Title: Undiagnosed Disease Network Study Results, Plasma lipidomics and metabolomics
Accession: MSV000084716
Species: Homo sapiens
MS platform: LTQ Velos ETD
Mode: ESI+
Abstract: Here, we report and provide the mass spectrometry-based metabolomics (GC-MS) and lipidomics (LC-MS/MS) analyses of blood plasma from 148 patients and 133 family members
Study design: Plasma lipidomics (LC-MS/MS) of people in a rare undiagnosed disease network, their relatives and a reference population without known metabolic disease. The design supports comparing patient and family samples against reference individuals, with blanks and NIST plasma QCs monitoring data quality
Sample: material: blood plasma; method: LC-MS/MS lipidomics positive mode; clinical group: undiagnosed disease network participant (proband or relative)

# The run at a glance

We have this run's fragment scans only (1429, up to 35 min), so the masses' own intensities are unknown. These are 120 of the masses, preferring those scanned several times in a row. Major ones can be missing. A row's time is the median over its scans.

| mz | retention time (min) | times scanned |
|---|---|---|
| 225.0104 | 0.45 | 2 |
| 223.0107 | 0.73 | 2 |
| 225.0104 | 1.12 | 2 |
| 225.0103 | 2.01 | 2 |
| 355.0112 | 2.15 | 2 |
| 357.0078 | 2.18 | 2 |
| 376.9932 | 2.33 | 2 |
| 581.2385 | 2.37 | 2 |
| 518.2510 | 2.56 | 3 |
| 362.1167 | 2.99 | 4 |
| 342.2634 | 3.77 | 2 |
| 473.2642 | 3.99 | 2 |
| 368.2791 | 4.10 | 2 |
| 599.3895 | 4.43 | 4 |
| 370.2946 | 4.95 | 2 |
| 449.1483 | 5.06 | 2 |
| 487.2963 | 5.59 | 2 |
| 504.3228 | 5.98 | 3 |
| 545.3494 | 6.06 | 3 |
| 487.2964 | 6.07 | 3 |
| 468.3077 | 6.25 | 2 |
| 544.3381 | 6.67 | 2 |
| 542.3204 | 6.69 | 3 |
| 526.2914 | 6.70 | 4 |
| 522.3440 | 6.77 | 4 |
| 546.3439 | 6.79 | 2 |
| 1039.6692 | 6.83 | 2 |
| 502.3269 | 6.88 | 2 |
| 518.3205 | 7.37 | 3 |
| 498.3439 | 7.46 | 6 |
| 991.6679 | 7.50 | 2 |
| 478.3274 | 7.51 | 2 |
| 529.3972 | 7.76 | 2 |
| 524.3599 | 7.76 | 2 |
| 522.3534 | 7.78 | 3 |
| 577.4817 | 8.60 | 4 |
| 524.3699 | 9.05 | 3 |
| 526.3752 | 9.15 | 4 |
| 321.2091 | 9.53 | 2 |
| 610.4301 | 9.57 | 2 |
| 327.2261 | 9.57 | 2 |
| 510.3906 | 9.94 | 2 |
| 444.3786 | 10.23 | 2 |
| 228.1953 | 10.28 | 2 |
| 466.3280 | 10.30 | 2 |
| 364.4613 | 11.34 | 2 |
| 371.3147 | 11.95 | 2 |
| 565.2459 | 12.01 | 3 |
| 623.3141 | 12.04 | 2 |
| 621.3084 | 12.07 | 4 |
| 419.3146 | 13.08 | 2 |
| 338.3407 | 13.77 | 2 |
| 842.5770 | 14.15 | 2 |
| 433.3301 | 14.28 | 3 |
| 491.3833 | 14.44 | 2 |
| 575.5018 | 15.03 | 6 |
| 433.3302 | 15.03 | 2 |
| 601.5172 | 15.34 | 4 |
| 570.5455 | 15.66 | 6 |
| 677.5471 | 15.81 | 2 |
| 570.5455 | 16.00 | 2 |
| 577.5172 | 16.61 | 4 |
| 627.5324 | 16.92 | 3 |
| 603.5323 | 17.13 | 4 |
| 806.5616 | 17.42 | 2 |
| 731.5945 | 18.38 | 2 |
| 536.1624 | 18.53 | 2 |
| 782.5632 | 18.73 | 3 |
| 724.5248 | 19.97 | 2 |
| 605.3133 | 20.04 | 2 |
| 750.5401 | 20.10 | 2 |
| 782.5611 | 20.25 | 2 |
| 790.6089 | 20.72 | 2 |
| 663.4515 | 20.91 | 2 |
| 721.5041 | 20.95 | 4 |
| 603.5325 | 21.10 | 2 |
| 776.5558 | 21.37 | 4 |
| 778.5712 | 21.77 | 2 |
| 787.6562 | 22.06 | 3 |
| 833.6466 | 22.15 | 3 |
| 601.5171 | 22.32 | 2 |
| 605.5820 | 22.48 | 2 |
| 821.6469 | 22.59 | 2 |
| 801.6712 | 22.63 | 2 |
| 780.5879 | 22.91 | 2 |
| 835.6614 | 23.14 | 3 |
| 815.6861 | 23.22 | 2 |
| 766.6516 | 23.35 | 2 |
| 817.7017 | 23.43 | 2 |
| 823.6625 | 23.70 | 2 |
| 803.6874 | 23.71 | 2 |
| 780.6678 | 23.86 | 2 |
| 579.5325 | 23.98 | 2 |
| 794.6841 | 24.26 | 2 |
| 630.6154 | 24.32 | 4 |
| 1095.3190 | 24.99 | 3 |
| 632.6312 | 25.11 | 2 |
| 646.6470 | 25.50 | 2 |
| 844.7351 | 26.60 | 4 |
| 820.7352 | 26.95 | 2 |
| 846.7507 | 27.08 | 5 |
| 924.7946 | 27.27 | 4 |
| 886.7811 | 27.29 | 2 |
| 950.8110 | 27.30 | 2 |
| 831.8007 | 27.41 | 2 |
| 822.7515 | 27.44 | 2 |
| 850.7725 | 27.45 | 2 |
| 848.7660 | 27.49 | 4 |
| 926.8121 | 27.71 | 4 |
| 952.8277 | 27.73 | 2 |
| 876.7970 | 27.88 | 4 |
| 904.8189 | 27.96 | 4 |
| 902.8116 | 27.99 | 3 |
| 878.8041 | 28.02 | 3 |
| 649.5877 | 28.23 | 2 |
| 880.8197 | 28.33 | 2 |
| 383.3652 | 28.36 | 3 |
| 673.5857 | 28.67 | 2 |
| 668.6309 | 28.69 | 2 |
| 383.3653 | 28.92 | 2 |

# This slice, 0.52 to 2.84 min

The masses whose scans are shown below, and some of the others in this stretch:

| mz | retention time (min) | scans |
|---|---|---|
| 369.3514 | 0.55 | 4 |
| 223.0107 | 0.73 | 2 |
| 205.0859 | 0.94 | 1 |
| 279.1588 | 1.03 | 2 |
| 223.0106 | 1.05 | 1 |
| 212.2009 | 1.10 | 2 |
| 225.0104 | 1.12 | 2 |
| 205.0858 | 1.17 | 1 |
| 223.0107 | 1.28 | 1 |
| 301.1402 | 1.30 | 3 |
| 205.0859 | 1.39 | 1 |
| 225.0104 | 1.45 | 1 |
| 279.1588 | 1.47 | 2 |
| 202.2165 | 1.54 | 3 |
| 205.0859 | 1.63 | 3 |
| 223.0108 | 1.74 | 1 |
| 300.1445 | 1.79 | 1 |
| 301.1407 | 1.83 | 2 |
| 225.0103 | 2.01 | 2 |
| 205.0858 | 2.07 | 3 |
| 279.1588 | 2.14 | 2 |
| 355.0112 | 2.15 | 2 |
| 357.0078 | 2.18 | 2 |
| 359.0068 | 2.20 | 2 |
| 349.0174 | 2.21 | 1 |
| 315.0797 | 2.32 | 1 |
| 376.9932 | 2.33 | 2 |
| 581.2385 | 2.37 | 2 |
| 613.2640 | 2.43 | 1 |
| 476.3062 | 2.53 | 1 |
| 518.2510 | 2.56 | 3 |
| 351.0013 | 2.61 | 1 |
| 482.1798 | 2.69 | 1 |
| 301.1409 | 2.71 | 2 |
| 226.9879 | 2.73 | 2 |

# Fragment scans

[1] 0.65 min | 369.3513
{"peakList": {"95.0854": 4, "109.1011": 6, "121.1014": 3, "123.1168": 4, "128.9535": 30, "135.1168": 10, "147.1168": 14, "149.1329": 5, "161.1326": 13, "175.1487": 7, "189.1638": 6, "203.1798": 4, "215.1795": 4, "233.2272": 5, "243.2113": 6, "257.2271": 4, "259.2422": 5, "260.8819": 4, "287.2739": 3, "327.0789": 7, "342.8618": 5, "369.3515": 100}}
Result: [M+H-H2O]+ of C27H46O; best candidate, uncertain: Cholesterol, CC(C)CCCC(C)C1CCC2C3CC=C4CC(O)CCC4(C)C3CCC12C. Class: Steroids and steroid derivatives.
Structure candidates for C27H46O [M+H-H2O]+, most likely first: 0.56 Cholesterol, CC(C)CCCC(C)C1CCC2C3CC=C4CC(O)CCC4(C)C3CCC12C; 0.44 other
Peaks: 95.0854 = C7H11+; 109.1011 = C8H13+; 121.1014 = C9H13+; 123.1168 = C9H15+; 135.1168 = C10H15+; 147.1168 = C11H15+; 149.1329 = C11H17+; 161.1326 = C12H17+; 175.1487 = C13H19+; 189.1638 = C14H21+; 203.1798 = C15H23+; 215.1795 = C16H23+; 233.2272 = C17H29+; 243.2113 = C18H27+; 257.2271 = C19H29+; 259.2422 = C19H31+; 287.2739 = C21H35+ (loss of C6H10); 369.3515 = C27H45+ (precursor)

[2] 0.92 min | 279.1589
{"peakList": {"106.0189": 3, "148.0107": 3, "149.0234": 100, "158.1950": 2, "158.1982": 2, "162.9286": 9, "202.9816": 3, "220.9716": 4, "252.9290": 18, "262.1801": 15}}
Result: Likely formula C16H22O4 ([M+H]+, ion C16H23O4+). Class: Benzene and substituted derivatives. A better scan would help confirm this.
Peaks: 149.0234 = C8H5O3+

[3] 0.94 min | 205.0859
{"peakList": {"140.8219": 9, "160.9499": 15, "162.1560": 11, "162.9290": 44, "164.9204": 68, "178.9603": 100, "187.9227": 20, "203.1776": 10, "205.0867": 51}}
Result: Reads as inorganic or metal-containing ion.

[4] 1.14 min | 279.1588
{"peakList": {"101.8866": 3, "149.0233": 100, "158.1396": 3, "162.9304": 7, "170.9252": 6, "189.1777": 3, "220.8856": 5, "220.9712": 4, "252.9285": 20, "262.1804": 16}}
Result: Likely formula C16H22O4 ([M+H]+, ion C16H23O4+). Class: Benzene and substituted derivatives. A better scan would help confirm this.
Peaks: 149.0233 = C8H5O3+

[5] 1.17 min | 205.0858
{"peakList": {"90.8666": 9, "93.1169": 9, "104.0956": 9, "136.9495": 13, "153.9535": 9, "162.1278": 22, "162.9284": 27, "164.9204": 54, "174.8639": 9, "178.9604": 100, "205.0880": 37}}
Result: Reads as inorganic or metal-containing ion.

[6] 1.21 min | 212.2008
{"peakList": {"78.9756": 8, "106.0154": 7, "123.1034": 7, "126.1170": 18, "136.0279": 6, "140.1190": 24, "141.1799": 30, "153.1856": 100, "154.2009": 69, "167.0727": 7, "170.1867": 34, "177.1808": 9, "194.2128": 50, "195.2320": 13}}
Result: Best ion formula, uncertain: C13H26NO+. A better scan would help confirm this. Some main peaks are unassigned, so the spectrum may be mixed.

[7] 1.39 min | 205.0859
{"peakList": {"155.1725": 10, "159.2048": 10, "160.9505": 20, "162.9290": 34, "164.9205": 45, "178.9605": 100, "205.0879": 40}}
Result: Reads as inorganic or metal-containing ion.

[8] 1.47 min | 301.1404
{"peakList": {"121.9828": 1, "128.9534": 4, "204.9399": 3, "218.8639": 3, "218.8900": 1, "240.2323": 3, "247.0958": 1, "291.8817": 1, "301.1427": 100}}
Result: Ion formula C16H22NaO4+; adduct and structure open. This ion alone may not settle the call.

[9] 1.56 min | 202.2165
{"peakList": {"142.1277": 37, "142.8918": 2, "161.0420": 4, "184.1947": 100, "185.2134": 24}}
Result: Ion formula C12H28NO+; adduct and structure open. A better scan would help confirm this. Some main peaks are unassigned, so the spectrum may be mixed.

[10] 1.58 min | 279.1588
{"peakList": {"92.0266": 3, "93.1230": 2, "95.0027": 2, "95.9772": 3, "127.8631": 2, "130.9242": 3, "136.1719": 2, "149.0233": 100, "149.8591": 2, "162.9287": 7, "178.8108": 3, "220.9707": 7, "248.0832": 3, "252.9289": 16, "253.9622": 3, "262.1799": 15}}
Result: Likely formula C16H22O4 ([M+H]+, ion C16H23O4+). Class: Benzene and substituted derivatives. A better scan would help confirm this.
Structure candidates for C16H22O4 [M+H]+, most likely first: 0.23 Dibutyl phthalate, CCCCOC(=O)c1ccccc1C(=O)OCCCC; 0.06 Diisobutyl phthalate, CC(C)COC(=O)c1ccccc1C(=O)OCC(C)C; 0.05 Octyl hydrogen phthalate, CCCCCCCCOC(=O)c1ccccc1C(=O)O; 0.66 other
Peaks: 149.0233 = C8H5O3+

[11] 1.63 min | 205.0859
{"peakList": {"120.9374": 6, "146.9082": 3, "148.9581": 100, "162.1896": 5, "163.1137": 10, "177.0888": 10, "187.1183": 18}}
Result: Reads as inorganic or metal-containing ion. A better scan would help confirm this.

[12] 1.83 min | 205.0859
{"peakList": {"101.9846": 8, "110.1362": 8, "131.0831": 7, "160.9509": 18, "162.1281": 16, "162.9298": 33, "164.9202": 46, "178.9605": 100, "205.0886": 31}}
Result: Reads as inorganic or metal-containing ion.

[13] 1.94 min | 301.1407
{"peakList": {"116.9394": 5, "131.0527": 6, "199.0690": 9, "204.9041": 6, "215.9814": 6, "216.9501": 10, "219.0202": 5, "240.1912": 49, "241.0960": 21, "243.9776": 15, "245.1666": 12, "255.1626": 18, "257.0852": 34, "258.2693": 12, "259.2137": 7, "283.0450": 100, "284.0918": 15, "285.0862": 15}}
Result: Ion formula C16H22NaO4+; adduct and structure open. This ion alone may not settle the call. Some main peaks are unassigned, so the spectrum may be mixed.

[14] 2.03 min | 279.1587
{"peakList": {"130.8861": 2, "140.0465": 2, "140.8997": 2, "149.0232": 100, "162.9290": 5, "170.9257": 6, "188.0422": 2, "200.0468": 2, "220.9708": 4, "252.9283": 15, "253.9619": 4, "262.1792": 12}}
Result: Likely formula C16H22O4 ([M+H]+, ion C16H23O4+). Class: Benzene and substituted derivatives. A better scan would help confirm this.
Peaks: 149.0232 = C8H5O3+

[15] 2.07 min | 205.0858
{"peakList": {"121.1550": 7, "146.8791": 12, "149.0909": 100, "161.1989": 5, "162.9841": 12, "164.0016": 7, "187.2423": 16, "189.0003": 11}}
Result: Best ion formula, uncertain: C12H13O3+. A better scan would help confirm this. Some main peaks are unassigned, so the spectrum may be mixed.

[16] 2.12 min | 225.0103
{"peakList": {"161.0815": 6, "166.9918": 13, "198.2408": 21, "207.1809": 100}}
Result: Reads as inorganic or metal-containing ion. A better scan would help confirm this.

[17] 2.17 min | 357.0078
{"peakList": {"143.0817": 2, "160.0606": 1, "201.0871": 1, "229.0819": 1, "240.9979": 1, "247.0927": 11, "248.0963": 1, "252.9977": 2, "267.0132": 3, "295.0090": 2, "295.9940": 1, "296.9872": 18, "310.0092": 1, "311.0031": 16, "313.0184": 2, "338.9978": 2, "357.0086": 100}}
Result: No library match. No formula scored well. Neutral losses: CH2O2 to 311.0031, C2H4O2 to 296.9872.

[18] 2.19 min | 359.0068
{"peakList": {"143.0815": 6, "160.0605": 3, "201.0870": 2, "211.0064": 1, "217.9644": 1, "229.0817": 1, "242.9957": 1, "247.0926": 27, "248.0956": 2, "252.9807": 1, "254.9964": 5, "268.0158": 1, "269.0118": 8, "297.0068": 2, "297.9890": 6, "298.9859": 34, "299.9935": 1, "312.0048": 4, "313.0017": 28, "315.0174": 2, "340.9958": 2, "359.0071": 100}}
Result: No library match. No formula scored well. Neutral losses: CH2O2 to 313.0017, C2H4O2 to 298.9859.

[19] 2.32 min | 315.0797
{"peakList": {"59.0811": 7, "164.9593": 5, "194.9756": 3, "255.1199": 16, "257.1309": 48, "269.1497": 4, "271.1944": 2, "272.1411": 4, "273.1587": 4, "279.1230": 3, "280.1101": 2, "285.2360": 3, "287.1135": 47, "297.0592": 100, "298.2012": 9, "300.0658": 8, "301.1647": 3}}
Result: Best ion formula, uncertain: C10H16N2NaO8+. This ion alone may not settle the call. Some main peaks are unassigned, so the spectrum may be mixed.

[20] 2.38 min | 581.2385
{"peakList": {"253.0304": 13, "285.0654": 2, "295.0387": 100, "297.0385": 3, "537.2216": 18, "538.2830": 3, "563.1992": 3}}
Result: Best ion formula, uncertain: C33H33N4O6+. A better scan would help confirm this.
Peaks: 537.2216 = C32H31N3O5+•

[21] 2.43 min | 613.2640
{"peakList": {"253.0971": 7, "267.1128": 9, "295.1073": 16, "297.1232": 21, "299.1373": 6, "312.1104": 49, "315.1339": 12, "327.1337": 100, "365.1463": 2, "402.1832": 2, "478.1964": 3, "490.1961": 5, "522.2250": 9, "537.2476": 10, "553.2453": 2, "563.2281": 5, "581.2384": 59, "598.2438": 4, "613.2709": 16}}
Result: Likely formula C34H36N4O7 ([M+H]+, ion C34H37N4O7+). Class: Tetrapyrroles and derivatives.
Peaks: 253.0971 = C15H13N2O2+; 267.1128 = C16H15N2O2+; 295.1073 = C17H15N2O3+; 297.1232 = C17H17N2O3+; 299.1373 = C17H19N2O3+; 312.1104 = C17H16N2O4+•; 315.1339 = C17H19N2O4+; 327.1337 = C18H19N2O4+; 490.1961 = C27H28N3O6+; 537.2476 = C32H33N4O4+ (loss of C2H4O3); 563.2281 = C33H31N4O5+; 581.2384 = C33H33N4O6+ (loss of CH4O); 613.2709 = C34H37N4O7+ (precursor)

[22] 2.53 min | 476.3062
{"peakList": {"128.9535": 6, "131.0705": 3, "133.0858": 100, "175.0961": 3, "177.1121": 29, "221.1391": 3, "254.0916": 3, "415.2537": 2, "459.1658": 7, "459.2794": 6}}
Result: Likely decaethylene glycol, OCCOCCOCCOCCOCCOCCOCCOCCOCCOCCO (C20H42O11, [M+NH4]+). Class: Organooxygen compounds.
Structure candidates for C20H42O11 [M+NH4]+, most likely first: 0.85 decaethylene glycol, OCCOCCOCCOCCOCCOCCOCCOCCOCCOCCO; 0.15 other
Peaks: 133.0858 = C6H13O3+; 177.1121 = C8H17O4+; 459.2794 = C20H43O11+ (loss of NH3)

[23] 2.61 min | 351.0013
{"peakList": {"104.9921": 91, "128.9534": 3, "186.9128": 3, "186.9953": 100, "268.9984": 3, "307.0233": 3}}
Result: Likely salt cluster ion: C8H12O8Na5+.

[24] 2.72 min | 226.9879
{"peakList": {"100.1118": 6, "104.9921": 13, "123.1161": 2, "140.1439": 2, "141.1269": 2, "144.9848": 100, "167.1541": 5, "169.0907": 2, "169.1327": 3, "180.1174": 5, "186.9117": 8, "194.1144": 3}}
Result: Reads as inorganic or metal-containing ion.

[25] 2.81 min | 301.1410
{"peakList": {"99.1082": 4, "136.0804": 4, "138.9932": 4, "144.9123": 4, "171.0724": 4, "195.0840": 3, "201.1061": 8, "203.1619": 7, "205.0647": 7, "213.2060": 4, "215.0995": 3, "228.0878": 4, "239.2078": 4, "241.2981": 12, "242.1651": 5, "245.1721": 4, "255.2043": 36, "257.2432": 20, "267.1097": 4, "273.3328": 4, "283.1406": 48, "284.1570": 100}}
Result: Best ion formula, uncertain: C16H22NaO4+. This ion alone may not settle the call. Some main peaks are unassigned, so the spectrum may be mixed.

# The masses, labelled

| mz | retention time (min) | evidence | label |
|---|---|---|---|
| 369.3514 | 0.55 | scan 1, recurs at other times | tentatively Cholesterol, C27H46O [M+H-H2O]+ (perhaps background, or a peak's tail) |
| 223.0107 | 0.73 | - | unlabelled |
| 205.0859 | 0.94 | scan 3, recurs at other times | probably an inorganic or metal-containing ion (perhaps background, or a peak's tail) |
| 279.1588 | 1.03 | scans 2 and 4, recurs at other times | probably C16H22O4 [M+H]+ (perhaps background, or a peak's tail) |
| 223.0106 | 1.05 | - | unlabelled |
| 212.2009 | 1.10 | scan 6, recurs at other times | tentatively C13H26NO+ (the spectrum may be mixed) (perhaps background, or a peak's tail) |
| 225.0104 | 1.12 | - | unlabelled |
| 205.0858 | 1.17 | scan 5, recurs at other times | probably an inorganic or metal-containing ion (perhaps background, or a peak's tail) |
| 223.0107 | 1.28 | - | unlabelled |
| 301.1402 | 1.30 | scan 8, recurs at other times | probably C16H22NaO4+ (perhaps background, or a peak's tail) |
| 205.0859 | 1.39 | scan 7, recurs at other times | probably an inorganic or metal-containing ion (perhaps background, or a peak's tail) |
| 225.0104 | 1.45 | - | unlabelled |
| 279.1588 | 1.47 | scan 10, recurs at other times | probably C16H22O4 [M+H]+ (perhaps background, or a peak's tail) |
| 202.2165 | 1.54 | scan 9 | probably C12H28NO+ (the spectrum may be mixed) |
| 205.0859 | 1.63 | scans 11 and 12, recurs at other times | probably an inorganic or metal-containing ion (perhaps background, or a peak's tail) |
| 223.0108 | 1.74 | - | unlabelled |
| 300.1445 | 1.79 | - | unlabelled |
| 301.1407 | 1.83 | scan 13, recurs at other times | probably C16H22NaO4+ (the spectrum may be mixed) (perhaps background, or a peak's tail) |
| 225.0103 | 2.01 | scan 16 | probably an inorganic or metal-containing ion |
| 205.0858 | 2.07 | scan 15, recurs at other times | tentatively C12H13O3+ (the spectrum may be mixed) (perhaps background, or a peak's tail) |
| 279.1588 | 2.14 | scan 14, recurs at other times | probably C16H22O4 [M+H]+ (perhaps background, or a peak's tail) |
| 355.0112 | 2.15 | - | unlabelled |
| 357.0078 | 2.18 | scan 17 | unlabelled |
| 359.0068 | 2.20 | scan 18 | unlabelled |
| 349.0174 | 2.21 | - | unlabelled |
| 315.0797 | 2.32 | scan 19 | tentatively C10H16N2NaO8+ (the spectrum may be mixed) |
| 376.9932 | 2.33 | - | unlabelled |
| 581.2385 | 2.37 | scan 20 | tentatively C33H33N4O6+ |
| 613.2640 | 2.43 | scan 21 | probably C34H36N4O7 [M+H]+ |
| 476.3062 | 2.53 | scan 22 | likely decaethylene glycol, C20H42O11 [M+NH4]+, usually a lab contaminant |
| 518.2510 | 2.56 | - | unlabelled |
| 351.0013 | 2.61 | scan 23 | probably a salt cluster ion |
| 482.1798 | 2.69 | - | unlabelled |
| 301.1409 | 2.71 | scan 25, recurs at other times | tentatively C16H22NaO4+ (the spectrum may be mixed) (perhaps background, or a peak's tail) |
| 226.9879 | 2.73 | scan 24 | probably an inorganic or metal-containing ion |